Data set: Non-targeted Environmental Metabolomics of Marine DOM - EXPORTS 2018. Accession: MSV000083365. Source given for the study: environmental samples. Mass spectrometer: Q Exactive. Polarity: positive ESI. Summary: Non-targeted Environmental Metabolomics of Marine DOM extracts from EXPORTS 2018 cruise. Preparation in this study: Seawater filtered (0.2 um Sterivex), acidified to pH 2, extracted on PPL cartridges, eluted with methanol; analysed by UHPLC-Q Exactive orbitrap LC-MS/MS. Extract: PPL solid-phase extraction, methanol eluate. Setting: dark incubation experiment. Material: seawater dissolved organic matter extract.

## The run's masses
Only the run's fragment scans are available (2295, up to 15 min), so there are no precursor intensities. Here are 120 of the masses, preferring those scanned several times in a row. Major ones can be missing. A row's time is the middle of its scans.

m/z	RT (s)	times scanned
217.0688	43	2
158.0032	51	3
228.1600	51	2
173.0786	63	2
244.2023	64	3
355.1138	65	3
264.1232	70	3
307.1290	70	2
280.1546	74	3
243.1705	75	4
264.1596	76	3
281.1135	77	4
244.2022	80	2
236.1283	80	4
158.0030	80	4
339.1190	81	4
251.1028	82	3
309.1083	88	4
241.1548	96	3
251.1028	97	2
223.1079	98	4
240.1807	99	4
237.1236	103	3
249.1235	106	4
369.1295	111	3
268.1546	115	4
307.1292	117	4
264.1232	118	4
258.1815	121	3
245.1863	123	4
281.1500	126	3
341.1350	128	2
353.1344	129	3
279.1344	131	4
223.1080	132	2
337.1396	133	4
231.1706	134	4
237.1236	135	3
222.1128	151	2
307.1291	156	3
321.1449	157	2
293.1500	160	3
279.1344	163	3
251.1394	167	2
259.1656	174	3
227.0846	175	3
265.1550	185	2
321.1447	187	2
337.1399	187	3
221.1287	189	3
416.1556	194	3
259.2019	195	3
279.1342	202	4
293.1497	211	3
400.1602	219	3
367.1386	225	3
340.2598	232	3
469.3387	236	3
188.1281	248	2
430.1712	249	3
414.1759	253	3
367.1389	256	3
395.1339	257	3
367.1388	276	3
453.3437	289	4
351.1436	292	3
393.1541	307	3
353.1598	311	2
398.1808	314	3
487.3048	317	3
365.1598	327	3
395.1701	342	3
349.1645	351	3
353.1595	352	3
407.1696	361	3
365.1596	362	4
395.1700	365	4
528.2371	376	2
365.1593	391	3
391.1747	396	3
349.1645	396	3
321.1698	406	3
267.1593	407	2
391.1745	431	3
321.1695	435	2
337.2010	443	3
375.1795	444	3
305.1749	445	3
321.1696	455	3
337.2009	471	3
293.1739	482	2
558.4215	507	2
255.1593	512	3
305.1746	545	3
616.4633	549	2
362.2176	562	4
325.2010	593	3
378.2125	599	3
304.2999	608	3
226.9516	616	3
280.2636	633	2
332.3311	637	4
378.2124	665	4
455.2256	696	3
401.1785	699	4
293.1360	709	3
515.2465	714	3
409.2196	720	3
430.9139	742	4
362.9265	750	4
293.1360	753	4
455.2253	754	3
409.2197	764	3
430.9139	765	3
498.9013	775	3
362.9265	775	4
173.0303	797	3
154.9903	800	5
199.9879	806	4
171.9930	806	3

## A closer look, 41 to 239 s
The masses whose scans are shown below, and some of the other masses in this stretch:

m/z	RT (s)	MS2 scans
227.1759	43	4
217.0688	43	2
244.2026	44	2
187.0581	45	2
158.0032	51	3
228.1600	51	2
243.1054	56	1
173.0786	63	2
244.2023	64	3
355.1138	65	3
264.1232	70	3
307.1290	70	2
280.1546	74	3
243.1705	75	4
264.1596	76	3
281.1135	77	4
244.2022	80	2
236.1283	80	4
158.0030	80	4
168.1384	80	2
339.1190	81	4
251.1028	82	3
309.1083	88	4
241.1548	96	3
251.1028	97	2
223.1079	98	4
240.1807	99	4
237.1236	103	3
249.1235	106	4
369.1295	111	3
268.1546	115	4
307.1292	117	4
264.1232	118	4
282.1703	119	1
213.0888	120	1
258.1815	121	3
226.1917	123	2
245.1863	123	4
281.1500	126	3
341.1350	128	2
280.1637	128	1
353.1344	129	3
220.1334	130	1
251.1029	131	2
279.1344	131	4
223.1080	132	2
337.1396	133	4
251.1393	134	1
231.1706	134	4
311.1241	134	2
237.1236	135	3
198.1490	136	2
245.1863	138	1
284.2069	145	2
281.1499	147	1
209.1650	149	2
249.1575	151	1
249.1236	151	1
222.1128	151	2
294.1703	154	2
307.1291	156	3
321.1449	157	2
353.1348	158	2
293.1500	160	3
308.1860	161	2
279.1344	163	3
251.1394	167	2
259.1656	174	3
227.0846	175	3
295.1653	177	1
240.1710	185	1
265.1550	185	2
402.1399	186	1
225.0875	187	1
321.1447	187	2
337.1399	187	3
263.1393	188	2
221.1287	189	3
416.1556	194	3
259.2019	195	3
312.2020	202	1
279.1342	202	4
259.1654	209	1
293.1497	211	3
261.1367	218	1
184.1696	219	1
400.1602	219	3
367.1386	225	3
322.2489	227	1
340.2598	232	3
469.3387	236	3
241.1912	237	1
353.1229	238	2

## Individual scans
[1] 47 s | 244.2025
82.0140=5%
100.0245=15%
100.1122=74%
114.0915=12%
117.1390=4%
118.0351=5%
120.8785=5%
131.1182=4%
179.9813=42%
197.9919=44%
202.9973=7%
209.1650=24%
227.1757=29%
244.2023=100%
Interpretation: Ion C12H26N3O2+, likely [M+H]+ of C12H25N3O2; structure open.
Possible structures for C12H25N3O2 [M+H]+ (probability): N'-(6-aminohexyl)hexanediamide, NCCCCCCNC(=O)CCCCC(N)=O: 0.27; other: 0.73

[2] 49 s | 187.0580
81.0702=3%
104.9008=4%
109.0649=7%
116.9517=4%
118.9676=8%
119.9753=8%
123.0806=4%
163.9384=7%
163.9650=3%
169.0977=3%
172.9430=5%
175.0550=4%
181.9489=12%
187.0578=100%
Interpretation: Ion formula probably C6H12NaO5+. A better scan would help confirm this.

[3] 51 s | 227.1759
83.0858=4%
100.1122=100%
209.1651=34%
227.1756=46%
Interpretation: Assigned ions: 209.1651 C12H21N2O+, 100.1122 C6H14N+, 83.0858 C6H11+. Ion C12H23N2O2+, likely [M+H]+ of C12H22N2O2; structure open.
Possible structures for C12H22N2O2 [M+H]+ (probability): 1,8-diazacyclotetradecane-2,7-dione, O=C1CCCCC(=O)NCCCCCCN1: 0.49; other: 0.51

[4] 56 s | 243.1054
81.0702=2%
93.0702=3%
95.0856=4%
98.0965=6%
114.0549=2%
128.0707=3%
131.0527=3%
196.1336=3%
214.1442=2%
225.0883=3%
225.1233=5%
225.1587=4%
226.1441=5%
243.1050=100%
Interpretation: Fragments with one fitting formula: 114.0549 C5H8NO2+, 95.0856 C7H11+, 93.0702 C7H9+, 81.0702 C6H9+.

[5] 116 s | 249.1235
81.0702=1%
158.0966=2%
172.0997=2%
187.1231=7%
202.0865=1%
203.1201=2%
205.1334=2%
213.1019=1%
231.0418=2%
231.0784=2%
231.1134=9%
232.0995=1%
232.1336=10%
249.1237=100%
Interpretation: Assigned product ions: 231.1134 C13H15N2O2+, 187.1231 C12H15N2+, 158.0966 C11H12N+. Ion C13H17N2O3+, likely [M+H]+ of C13H16N2O3; structure open.

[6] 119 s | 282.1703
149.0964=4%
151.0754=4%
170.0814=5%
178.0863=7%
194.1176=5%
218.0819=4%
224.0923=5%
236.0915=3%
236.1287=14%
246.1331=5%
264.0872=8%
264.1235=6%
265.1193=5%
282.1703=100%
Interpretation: Ion C15H24NO4+, likely [M+H]+ of C15H23NO4; structure open.

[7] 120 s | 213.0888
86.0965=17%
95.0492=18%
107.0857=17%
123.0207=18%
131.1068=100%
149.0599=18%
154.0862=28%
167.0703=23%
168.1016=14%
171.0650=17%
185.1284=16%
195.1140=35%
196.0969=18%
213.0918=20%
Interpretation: Fragments with one fitting formula: 167.0703 C9H11O3+, 154.0862 C8H12NO2+, 131.1068 C7H15O2+, 95.0492 C6H7O+, 86.0965 C5H12N+. Commonly read as 86.0965 (leucine or isoleucine immonium), though other structures fit.

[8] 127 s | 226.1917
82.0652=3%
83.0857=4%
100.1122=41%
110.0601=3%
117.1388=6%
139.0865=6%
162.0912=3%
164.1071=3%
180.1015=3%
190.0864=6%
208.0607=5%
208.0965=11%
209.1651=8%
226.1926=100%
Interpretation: Ion C12H24N3O+, likely [M+H]+ of C12H23N3O; structure open.

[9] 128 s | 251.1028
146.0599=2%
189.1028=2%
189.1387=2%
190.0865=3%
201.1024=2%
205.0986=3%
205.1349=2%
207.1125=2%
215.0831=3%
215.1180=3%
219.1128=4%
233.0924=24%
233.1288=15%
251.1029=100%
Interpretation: Fragments: 233.0924 C12H13N2O3+, 207.1125 C11H15N2O2+, 190.0865 C11H12NO2+, 189.1028 C11H13N2O+, 146.0599 C9H8NO+. The ion is C12H15N2O4+.

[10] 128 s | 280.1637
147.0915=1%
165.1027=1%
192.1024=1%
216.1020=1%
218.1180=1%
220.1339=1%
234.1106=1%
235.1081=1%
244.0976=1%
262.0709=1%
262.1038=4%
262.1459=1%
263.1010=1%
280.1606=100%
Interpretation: Fragments with one fitting formula: 147.0915 C9H11N2+.

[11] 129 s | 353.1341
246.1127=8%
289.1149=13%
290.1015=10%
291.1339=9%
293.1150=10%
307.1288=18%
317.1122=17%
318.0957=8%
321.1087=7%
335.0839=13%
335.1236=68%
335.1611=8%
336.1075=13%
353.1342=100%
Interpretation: The ion is C16H21N2O7+. A better scan would help confirm this.

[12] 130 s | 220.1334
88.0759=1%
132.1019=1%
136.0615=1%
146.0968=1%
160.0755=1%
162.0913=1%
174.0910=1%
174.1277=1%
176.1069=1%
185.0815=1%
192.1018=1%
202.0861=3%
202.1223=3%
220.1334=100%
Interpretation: Ion C13H18NO2+, likely [M+H]+ of C13H17NO2; structure open.

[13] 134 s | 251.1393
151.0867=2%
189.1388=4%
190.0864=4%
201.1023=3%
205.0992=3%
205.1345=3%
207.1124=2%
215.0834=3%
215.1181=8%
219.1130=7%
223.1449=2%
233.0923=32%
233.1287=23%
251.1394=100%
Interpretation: Assigned product ions: 233.1287 C13H17N2O2+, 215.1181 C13H15N2O+. The ion is C13H19N2O3+.

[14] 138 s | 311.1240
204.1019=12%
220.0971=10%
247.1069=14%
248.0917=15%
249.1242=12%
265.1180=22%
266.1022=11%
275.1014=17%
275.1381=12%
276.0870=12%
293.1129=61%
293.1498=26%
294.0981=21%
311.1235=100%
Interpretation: Assigned ions: 294.0981 C14H16NO6+, 293.1129 C14H17N2O5+, 265.1180 C13H17N2O4+, 248.0917 C13H14NO4+. Ion C14H19N2O6+, likely [M+H]+ of C14H18N2O6; structure open.

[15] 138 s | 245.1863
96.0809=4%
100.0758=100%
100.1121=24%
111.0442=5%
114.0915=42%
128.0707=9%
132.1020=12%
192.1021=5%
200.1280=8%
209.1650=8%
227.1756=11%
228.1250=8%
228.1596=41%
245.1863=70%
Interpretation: Assigned ions: 228.1596 C12H22NO3+, 114.0915 C6H12NO+, 100.1121 C6H14N+, 100.0758 C5H10NO+. [M+H]+ of C12H24N2O3; a weak lead is N-(6-aminohexanoyl)-6-aminohexanoic acid, NCCCCCC(=O)NCCCCCC(=O)O or something close to it.
Possible structures for C12H24N2O3 [M+H]+ (probability): N-(6-aminohexanoyl)-6-aminohexanoic acid, NCCCCCC(=O)NCCCCCC(=O)O: 0.37; other: 0.63

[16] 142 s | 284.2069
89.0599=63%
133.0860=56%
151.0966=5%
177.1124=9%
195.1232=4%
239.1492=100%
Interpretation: Peaks explained: 239.1492 C10H23O6+, 151.0966 C6H15O4+, 133.0860 C6H13O3+, 89.0599 C4H9O2+. [M+NH4]+ of C12H26O6; best candidate, uncertain: 3,6,9,12,15-Pentaoxaheptadecan-1-ol, CCOCCOCCOCCOCCOCCO. Class: Organooxygen compounds.
Possible structures for C12H26O6 [M+NH4]+ (probability): 3,6,9,12,15-Pentaoxaheptadecan-1-ol, CCOCCOCCOCCOCCOCCO: 0.55; other: 0.45

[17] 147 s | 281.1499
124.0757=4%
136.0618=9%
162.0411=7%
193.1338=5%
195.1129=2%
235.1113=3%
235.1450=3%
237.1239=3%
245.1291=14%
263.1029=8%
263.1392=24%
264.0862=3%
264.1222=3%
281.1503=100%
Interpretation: Fragment formulas: 264.1222 C14H18NO4+, 263.1392 C14H19N2O3+, 245.1291 C14H17N2O2+, 237.1239 C12H17N2O3+, 193.1338 C11H17N2O+, 124.0757 C7H10NO+. Ion formula probably C14H21N2O4+.

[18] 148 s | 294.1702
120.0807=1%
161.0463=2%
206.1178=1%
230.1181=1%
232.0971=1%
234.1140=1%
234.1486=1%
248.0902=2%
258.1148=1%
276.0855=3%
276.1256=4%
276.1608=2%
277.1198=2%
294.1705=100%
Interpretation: Assigned product ions: 234.1486 C14H20NO2+, 232.0971 C13H14NO3+, 206.1178 C12H16NO2+. Ion formula probably C16H24NO4+.

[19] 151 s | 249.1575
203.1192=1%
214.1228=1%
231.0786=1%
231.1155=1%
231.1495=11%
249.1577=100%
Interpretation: The ion is C12H22N2NaO2+. This ion alone may not settle the call.

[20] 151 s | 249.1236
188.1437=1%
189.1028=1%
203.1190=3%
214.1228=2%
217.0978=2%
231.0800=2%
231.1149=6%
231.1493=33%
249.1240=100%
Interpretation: The ion is C13H17N2O3+. A better scan would help confirm this.

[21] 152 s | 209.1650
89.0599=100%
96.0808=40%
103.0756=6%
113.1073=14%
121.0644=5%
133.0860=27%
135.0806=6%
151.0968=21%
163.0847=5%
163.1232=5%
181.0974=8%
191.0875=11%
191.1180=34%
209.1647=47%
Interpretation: Ion formula probably C12H21N2O+. A better scan would help confirm this.

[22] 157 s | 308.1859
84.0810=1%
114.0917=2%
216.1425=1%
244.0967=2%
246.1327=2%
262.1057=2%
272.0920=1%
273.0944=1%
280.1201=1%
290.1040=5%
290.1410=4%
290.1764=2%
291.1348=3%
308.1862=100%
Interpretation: Ion formula probably C17H26NO4+. A better scan would help confirm this.

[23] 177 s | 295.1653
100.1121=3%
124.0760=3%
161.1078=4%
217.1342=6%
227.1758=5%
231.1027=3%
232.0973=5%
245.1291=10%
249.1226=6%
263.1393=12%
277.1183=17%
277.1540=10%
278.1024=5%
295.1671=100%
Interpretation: Fragment formulas: 277.1540 C15H21N2O3+, 263.1393 C14H19N2O3+, 245.1291 C14H17N2O2+. Ion formula probably C15H23N2O4+.

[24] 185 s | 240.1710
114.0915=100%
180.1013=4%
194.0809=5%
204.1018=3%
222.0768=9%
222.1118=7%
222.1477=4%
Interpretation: Ion formula probably C12H22N3O2+.

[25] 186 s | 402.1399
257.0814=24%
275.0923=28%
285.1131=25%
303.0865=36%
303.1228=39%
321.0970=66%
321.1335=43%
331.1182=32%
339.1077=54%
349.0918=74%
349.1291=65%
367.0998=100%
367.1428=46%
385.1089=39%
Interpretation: Assigned product ions: 349.0918 C17H17O8+, 321.0970 C16H17O7+. Ion C17H24NO10+, likely [M+NH4]+ of C17H20O10; structure open.

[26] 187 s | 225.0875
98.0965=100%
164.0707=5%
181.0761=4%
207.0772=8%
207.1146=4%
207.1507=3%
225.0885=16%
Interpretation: Assigned product ions: 207.0772 C10H11N2O3+, 164.0707 C9H10NO2+. Ion C10H13N2O4+, likely [M+H]+ of C10H12N2O4; structure open.

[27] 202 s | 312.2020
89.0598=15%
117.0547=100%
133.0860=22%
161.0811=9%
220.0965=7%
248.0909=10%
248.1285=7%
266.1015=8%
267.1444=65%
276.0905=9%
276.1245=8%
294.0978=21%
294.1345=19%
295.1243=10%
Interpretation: Ion C13H30NO7+, likely [M+NH4]+ of C13H26O7; structure open.

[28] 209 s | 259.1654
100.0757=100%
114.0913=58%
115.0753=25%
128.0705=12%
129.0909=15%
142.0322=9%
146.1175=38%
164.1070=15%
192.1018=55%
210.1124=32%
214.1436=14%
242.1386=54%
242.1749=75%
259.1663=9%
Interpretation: Assigned product ions: 242.1386 C12H20NO4+, 210.1124 C11H16NO3+, 192.1018 C11H14NO2+, 146.1175 C7H16NO2+, 114.0913 C6H12NO+, 100.0757 C5H10NO+. Ion C12H23N2O4+, likely [M+H]+ of C12H22N2O4; structure open.

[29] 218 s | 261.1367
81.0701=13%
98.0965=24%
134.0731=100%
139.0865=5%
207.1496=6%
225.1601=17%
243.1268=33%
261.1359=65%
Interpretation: Ion formula probably C12H22ClN2O2+.

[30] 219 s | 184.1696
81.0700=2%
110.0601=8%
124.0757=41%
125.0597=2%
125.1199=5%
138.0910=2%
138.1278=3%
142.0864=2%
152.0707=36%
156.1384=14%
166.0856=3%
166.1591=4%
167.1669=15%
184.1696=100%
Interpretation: Assigned ions: 166.1591 C11H20N+, 156.1384 C9H18NO+, 138.1278 C9H16N+. Ion C11H22NO+, likely [M+H]+ of C11H21NO; structure open.

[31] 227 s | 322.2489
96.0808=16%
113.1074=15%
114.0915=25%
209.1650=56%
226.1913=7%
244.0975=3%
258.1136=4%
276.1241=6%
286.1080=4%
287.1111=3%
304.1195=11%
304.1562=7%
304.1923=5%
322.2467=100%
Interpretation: Formula candidates: C18H32N3O2+ 0.35. Fragments with one fitting formula: 114.0915 C6H12NO+, 113.1074 C6H13N2+, 96.0808 C6H10N+.

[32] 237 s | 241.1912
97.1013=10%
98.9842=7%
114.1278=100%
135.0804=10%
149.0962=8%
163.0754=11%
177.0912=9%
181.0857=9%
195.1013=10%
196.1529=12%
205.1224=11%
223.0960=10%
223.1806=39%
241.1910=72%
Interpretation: The ion is C13H25N2O2+. A better scan would help confirm this.
Possible structures for C13H24N2O2 [M+H]+ (probability): O=C1CCCCC(=O)NCCCCCCCN1 (in silico): 0.11; other: 0.89

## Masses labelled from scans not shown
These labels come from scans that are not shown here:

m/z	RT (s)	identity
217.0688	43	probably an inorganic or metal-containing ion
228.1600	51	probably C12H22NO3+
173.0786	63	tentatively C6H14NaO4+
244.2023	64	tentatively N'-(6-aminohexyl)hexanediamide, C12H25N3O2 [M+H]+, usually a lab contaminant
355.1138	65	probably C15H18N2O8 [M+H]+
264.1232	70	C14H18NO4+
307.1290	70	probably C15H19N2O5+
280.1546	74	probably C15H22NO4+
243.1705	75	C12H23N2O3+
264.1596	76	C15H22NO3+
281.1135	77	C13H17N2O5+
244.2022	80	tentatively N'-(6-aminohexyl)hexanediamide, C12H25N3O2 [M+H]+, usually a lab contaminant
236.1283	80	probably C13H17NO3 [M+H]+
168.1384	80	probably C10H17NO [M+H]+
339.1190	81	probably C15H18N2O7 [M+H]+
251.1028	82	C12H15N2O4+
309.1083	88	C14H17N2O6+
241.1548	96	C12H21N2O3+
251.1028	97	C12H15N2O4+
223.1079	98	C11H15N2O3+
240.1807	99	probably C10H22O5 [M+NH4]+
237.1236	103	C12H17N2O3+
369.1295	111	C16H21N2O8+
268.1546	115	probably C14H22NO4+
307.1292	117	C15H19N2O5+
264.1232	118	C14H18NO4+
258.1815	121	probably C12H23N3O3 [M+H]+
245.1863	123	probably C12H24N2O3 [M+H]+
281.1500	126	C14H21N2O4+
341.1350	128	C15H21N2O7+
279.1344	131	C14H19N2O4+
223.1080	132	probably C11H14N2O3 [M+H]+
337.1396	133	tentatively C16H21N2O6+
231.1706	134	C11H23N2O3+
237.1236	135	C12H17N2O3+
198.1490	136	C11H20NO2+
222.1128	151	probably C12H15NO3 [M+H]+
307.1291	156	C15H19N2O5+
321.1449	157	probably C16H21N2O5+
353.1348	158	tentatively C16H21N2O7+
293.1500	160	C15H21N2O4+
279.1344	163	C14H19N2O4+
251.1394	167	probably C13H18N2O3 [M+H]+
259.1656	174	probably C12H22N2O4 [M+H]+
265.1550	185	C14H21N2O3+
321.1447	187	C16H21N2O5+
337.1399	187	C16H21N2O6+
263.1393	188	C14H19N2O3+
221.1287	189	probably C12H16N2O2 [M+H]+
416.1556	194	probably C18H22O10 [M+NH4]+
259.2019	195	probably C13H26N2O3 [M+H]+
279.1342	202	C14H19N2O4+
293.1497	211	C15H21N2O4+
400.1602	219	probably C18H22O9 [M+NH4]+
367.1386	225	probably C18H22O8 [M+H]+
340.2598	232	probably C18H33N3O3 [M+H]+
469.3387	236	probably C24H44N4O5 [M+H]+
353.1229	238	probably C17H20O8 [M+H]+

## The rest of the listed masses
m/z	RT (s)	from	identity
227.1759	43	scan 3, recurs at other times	probably C12H22N2O2 [M+H]+ (perhaps background, or a peak's tail)
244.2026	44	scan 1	probably C12H25N3O2 [M+H]+
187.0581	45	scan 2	tentatively C6H12NaO5+
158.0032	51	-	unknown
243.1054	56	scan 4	unknown
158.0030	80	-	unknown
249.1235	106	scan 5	probably C13H16N2O3 [M+H]+
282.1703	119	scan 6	probably C15H23NO4 [M+H]+
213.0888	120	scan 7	unknown
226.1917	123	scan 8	probably C12H23N3O [M+H]+
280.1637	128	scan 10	unknown
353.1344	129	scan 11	probably C16H21N2O7+
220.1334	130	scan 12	probably C13H17NO2 [M+H]+
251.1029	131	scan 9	probably C12H15N2O4+
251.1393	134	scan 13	C13H19N2O3+
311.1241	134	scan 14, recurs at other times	probably C14H18N2O6 [M+H]+ (perhaps background, or a peak's tail)
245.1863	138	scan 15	tentatively N-(6-aminohexanoyl)-6-aminohexanoic acid or an isomer, C12H24N2O3 [M+H]+, usually a lab contaminant
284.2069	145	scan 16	tentatively 3,6,9,12,15-Pentaoxaheptadecan-1-ol, C12H26O6 [M+NH4]+, usually a lab contaminant
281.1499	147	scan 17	tentatively C14H21N2O4+
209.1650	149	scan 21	tentatively C12H21N2O+
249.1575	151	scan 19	probably C12H22N2NaO2+
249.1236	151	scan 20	probably C13H17N2O3+
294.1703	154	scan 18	tentatively C16H24NO4+
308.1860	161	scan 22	tentatively C17H26NO4+
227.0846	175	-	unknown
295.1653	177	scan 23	tentatively C15H23N2O4+
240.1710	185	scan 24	tentatively C12H22N3O2+
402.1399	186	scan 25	probably C17H20O10 [M+NH4]+
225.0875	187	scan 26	probably C10H12N2O4 [M+H]+
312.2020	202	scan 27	probably C13H26O7 [M+NH4]+
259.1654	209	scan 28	probably C12H22N2O4 [M+H]+
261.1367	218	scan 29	tentatively C12H22ClN2O2+
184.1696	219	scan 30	probably C11H21NO [M+H]+
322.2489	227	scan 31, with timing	probably [M+H-H2O]+ of the molecule that gives 340.2598 (C18H33N3O3)
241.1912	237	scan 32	probably C13H25N2O2+

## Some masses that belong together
- At 232 s, 2 masses probably come from one molecule, C18H33N3O3: 340.2598 [M+H]+ and 322.2489 [M+H-H2O]+.